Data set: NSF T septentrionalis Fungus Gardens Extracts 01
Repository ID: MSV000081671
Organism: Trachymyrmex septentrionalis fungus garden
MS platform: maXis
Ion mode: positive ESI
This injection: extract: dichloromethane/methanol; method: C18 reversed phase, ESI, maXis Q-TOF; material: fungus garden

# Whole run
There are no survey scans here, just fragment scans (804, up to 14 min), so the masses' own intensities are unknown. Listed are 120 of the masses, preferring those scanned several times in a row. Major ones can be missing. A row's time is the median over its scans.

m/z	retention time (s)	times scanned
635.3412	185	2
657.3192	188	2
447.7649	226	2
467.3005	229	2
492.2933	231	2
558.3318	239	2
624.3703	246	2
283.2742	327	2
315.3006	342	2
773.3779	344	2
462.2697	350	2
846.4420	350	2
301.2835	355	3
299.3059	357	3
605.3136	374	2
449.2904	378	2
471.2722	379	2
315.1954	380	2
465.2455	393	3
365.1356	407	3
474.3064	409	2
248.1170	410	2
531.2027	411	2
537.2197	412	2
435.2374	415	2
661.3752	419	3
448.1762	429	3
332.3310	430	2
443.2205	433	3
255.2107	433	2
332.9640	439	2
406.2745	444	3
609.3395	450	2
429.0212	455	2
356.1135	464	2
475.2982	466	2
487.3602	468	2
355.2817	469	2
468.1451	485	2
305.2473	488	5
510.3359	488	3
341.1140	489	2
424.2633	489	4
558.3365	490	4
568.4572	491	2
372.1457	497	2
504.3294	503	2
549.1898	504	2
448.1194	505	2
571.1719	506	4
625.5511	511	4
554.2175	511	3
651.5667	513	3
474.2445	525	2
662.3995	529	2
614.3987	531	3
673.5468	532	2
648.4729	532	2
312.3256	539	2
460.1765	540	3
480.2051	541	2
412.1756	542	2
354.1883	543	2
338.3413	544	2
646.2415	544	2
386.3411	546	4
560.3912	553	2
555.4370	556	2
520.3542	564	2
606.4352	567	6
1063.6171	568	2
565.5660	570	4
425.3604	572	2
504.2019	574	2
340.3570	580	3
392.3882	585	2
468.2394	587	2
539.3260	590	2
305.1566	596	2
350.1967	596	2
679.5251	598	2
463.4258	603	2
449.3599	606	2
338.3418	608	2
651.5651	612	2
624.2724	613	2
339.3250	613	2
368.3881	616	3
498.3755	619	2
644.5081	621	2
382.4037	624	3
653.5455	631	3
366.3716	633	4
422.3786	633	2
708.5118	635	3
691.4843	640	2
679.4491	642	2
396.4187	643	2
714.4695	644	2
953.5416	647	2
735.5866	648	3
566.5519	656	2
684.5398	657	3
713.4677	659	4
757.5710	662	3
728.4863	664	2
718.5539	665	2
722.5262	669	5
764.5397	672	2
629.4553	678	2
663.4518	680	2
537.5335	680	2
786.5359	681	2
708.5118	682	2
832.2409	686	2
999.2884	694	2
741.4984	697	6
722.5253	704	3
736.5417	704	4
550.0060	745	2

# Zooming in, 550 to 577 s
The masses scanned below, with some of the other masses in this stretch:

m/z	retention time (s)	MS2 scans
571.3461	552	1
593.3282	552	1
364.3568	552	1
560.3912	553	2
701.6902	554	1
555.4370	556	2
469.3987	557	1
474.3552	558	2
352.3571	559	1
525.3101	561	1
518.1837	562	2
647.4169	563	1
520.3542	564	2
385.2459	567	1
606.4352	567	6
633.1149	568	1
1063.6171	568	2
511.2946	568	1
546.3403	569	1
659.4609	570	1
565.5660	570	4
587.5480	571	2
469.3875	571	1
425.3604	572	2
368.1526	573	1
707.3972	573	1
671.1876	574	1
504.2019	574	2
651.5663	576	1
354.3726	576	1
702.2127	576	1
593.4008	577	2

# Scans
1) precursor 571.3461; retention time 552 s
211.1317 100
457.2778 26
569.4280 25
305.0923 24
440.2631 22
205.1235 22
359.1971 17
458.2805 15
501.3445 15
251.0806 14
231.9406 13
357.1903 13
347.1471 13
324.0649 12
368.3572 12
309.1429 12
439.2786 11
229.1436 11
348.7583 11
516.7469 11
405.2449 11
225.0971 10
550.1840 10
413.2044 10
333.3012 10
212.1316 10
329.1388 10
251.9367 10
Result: Tentative composition C30H51O10+. This scan alone may not settle the call.

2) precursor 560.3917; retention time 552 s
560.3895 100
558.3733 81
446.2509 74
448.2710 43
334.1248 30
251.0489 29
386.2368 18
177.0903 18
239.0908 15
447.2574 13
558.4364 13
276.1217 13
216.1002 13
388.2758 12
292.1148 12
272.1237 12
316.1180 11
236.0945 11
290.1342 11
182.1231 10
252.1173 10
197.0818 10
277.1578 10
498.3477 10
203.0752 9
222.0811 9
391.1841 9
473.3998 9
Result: Tentative composition C31H55NNaO6+. This scan alone may not settle the call.

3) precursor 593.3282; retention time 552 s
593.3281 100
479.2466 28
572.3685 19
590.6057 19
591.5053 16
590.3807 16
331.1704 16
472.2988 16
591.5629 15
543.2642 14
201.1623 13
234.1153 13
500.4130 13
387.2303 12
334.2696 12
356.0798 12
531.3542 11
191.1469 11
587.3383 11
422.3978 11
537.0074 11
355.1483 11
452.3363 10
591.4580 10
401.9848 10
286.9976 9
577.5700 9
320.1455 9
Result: Tentative composition C30H50NaO10+. This ion alone may not settle the call. Much of the strong signal is not assigned to this ion.

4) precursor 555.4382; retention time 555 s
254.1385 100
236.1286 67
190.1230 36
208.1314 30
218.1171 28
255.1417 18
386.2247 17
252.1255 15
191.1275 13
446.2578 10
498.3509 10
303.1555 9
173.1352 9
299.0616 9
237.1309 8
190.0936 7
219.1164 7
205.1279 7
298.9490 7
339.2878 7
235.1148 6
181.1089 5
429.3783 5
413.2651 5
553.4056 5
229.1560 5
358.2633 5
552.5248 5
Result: Ion C31H59N2O6+, likely [M+NH4]+ of C31H55NO6; structure open. This ion alone may not settle the call.
Peak assignments: 413.2651: C21H37N2O6+ | 339.2878: C21H39O3+ | 303.1555: C13H23N2O6+ | 254.1385: C13H20NO4+ | 236.1286: C13H18NO3+ | 219.1164: C17H15+ | 218.1171: C13H16NO2+ | 190.1230: C12H16NO+

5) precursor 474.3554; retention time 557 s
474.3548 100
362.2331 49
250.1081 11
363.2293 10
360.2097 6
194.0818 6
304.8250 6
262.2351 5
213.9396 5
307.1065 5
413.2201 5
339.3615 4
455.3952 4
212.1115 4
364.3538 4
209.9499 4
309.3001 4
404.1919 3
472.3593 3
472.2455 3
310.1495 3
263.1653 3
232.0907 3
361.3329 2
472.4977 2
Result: Tentative composition C29H48NO4+. This scan alone may not settle the call.
Peak assignments: 474.3548: C29H48NO4+ precursor | 362.2331: C21H32NO4+ | 250.1081: C13H16NO4+ | 194.0818: C10H12NO3+

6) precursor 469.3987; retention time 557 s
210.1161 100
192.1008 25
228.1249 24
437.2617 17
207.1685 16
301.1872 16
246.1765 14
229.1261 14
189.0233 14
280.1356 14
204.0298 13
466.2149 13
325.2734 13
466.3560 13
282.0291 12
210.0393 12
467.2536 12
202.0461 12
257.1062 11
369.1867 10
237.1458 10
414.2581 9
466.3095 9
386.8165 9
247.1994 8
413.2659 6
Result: Tentative composition C27H53N2O4+. This ion alone may not settle the call.

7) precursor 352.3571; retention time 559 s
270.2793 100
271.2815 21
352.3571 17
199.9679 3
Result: Ion C23H46NO+, likely [M+H]+ of C23H45NO; structure open.
Ranked candidates for C23H45NO [M+H]+: N-cyclohexylheptadecanamide, CCCCCCCCCCCCCCCCC(=O)NC1CCCCC1 (0.25) | CCCCCCCCCCCCCCCC(=O)N(C)C1CCCCC1 (in silico) (0.04) | not listed (0.71)
Peak assignments: 352.3571: C23H46NO+ precursor | 270.2793: C17H36NO+ (C6H10 lost)

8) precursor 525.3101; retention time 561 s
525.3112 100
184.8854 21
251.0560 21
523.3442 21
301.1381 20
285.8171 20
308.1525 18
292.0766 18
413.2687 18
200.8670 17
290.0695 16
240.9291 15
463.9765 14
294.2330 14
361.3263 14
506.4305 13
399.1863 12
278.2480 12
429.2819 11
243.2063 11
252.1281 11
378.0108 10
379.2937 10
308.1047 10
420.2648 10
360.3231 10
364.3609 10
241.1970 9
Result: Tentative composition C30H47NaO4P+. This ion alone may not settle the call.

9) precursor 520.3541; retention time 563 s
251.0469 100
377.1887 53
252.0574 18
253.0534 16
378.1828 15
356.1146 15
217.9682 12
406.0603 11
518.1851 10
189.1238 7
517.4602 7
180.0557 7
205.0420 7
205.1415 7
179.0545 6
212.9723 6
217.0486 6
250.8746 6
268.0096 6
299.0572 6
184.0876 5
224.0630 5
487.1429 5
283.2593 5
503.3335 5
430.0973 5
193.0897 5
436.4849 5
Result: Ion C30H51NO4P+, likely [M+NH4]+ of C30H47O4P; structure open.
Ranked candidates for C30H47O4P [M+NH4]+: bis(4-nonylphenyl) hydrogen phosphate, CCCCCCCCCc1ccc(OP(=O)(O)Oc2ccc(CCCCCCCCC)cc2)cc1 (0.38) | bis(2-nonylphenyl) hydrogen phosphate, CCCCCCCCCc1ccccc1OP(=O)(O)Oc1ccccc1CCCCCCCCC (0.06) | not listed (0.56)
Peak assignments: 378.1828: C20H29NO4P+ | 377.1887: C21H30O4P+ | 251.0469: C12H12O4P+

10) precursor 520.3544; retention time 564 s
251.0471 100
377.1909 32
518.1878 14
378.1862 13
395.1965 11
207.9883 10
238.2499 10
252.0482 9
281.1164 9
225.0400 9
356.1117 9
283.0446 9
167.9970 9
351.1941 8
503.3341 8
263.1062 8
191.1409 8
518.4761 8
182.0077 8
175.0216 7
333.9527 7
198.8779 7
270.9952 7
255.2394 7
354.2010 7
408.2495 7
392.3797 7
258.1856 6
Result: Ion C30H51NO4P+, likely [M+NH4]+ of C30H47O4P; structure open. Class: Organic phosphoric acids and derivatives.
Ranked candidates for C30H47O4P [M+NH4]+: bis(4-nonylphenyl) hydrogen phosphate, CCCCCCCCCc1ccc(OP(=O)(O)Oc2ccc(CCCCCCCCC)cc2)cc1 (0.38) | bis(2-nonylphenyl) hydrogen phosphate, CCCCCCCCCc1ccccc1OP(=O)(O)Oc1ccccc1CCCCCCCCC (0.08) | not listed (0.54)
Peak assignments: 258.1856: C17H24NO+ | 251.0471: C12H12O4P+

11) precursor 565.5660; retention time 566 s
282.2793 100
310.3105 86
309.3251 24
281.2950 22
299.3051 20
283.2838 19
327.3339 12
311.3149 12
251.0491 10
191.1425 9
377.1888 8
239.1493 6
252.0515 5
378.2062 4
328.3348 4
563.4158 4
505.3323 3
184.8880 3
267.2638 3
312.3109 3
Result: [M+H]+ of C36H72N2O2; probably N-[2-(hexadecanoylamino)ethyl]octadecanamide, CCCCCCCCCCCCCCCCCC(=O)NCCNC(=O)CCCCCCCCCCCCCCC or a near isomer.
Peak assignments: 310.3105: C20H40NO+ | 309.3251: C20H41N2+ | 299.3051: C18H39N2O+ | 282.2793: C18H36NO+ | 281.2950: C18H37N2+ | 191.1425: C13H19O+

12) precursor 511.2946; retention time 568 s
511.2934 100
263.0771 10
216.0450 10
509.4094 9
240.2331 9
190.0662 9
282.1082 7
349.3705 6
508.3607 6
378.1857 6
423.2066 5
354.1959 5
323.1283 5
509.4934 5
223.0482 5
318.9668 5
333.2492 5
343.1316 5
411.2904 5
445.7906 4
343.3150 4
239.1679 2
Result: Tentative composition C29H45NaO4P+. This ion alone may not settle the call.

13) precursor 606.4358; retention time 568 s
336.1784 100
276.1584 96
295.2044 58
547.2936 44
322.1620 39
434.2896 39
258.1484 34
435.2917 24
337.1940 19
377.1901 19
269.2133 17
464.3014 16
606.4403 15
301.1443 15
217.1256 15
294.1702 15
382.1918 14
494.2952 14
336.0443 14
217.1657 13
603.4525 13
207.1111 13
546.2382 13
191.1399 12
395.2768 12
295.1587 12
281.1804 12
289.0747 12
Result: Tentative composition C35H60NO7+.

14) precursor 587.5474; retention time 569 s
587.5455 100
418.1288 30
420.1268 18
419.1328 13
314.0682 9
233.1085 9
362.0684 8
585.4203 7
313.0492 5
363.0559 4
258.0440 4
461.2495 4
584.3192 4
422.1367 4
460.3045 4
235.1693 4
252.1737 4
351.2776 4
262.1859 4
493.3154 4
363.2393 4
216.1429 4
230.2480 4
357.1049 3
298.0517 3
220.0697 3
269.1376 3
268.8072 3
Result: Comes out with scan 11, and together they fit one molecule, C36H72N2O2, as [M+H]+ there and [M+Na]+ here. So this ion is probably C36H72N2NaO2+.

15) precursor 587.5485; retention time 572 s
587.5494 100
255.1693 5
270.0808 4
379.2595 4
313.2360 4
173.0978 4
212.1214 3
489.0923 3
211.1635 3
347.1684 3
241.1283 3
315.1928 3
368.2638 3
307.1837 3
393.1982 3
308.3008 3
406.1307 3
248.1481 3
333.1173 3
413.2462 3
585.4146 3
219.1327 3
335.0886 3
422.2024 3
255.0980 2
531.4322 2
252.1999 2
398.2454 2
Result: Elutes with scan 11, and the two masses fit one molecule, C36H72N2O2, as [M+H]+ there and [M+Na]+ here. That would make the ion C36H72N2NaO2+.

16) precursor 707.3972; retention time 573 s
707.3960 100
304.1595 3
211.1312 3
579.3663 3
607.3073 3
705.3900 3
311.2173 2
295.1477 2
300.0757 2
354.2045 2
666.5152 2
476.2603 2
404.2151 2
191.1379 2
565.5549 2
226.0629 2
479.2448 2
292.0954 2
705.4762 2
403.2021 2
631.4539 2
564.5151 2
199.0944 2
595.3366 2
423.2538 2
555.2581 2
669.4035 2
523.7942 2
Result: Tentative composition C36H60NaO12+. This ion alone may not settle the call.

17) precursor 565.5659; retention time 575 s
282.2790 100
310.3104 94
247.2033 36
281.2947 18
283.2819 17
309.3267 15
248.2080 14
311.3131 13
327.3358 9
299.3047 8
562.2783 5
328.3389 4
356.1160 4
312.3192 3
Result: [M+H]+ of C36H72N2O2; probably N-[2-(hexadecanoylamino)ethyl]octadecanamide, CCCCCCCCCCCCCCCCCC(=O)NCCNC(=O)CCCCCCCCCCCCCCC or a near isomer. Class: Fatty Acyls.
Peak assignments: 327.3358: C20H43N2O+ | 310.3104: C20H40NO+ | 309.3267: C20H41N2+ | 299.3047: C18H39N2O+ | 282.2790: C18H36NO+ | 281.2947: C18H37N2+

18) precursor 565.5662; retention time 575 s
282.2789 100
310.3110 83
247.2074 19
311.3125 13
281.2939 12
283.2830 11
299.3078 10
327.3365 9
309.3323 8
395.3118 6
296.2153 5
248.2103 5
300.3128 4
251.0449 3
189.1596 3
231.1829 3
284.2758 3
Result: Tentative composition C36H73N2O2+.
Ranked candidates for C36H72N2O2 [M+H]+: N-[2-(hexadecanoylamino)ethyl]octadecanamide, CCCCCCCCCCCCCCCCCC(=O)NCCNC(=O)CCCCCCCCCCCCCCC (0.19) | N-[4-(hexadecanoylamino)butyl]hexadecanamide, CCCCCCCCCCCCCCCC(=O)NCCCCNC(=O)CCCCCCCCCCCCCCC (0.11) | not listed (0.70)
Peak assignments: 327.3365: C20H43N2O+ | 310.3110: C20H40NO+ | 282.2789: C18H36NO+ | 281.2939: C18H37N2+

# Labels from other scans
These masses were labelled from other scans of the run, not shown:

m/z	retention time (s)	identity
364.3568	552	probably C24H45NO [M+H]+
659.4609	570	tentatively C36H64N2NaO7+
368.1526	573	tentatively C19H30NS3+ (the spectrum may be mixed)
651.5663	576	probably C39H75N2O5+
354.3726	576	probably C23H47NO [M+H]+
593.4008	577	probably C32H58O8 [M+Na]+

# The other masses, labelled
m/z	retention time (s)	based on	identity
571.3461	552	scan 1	tentatively C30H51O10+
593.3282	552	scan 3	tentatively C30H50NaO10+ (the spectrum may be mixed)
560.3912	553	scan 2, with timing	probably [M+Na]+ of the molecule that gives 555.4370 (C31H55NO6)
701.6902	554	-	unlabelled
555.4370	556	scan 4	probably C31H55NO6 [M+NH4]+
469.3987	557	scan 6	tentatively C27H53N2O4+
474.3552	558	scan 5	tentatively C29H48NO4+
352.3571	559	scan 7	probably C23H45NO [M+H]+
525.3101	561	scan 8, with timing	probably [M+Na]+ of the molecule that gives 520.3542 (C30H47O4P)
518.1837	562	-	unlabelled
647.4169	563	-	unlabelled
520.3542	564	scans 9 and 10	probably C30H47O4P [M+NH4]+
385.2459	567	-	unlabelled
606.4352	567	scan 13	tentatively C35H60NO7+
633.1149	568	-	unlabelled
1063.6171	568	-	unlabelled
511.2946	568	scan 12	tentatively C29H45NaO4P+
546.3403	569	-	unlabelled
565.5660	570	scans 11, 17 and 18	likely N-[2-(hexadecanoylamino)ethyl]octadecanamide or an isomer, C36H72N2O2 [M+H]+, usually a lab contaminant
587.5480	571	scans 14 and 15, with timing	probably [M+Na]+ of the molecule that gives 565.5660 (likely N-[2-(hexadecanoylamino)ethyl]octadecanamide or an isomer), usually a lab contaminant
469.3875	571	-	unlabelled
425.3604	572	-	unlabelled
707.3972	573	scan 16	tentatively C36H60NaO12+
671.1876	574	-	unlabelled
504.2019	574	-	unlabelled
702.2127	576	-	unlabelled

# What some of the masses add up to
- At 556 s, 2 masses probably come from one molecule, C31H55NO6: 555.4370 [M+NH4]+ and 560.3912 [M+Na]+.
- At 564 s, 2 masses probably come from one molecule, C30H47O4P: 520.3542 [M+NH4]+ and 525.3101 [M+Na]+.
- At 570 s, 2 masses probably come from one molecule, likely N-[2-(hexadecanoylamino)ethyl]octadecanamide or an isomer (C36H72N2O2), usually a lab contaminant: 565.5660 [M+H]+ and 587.5480 [M+Na]+.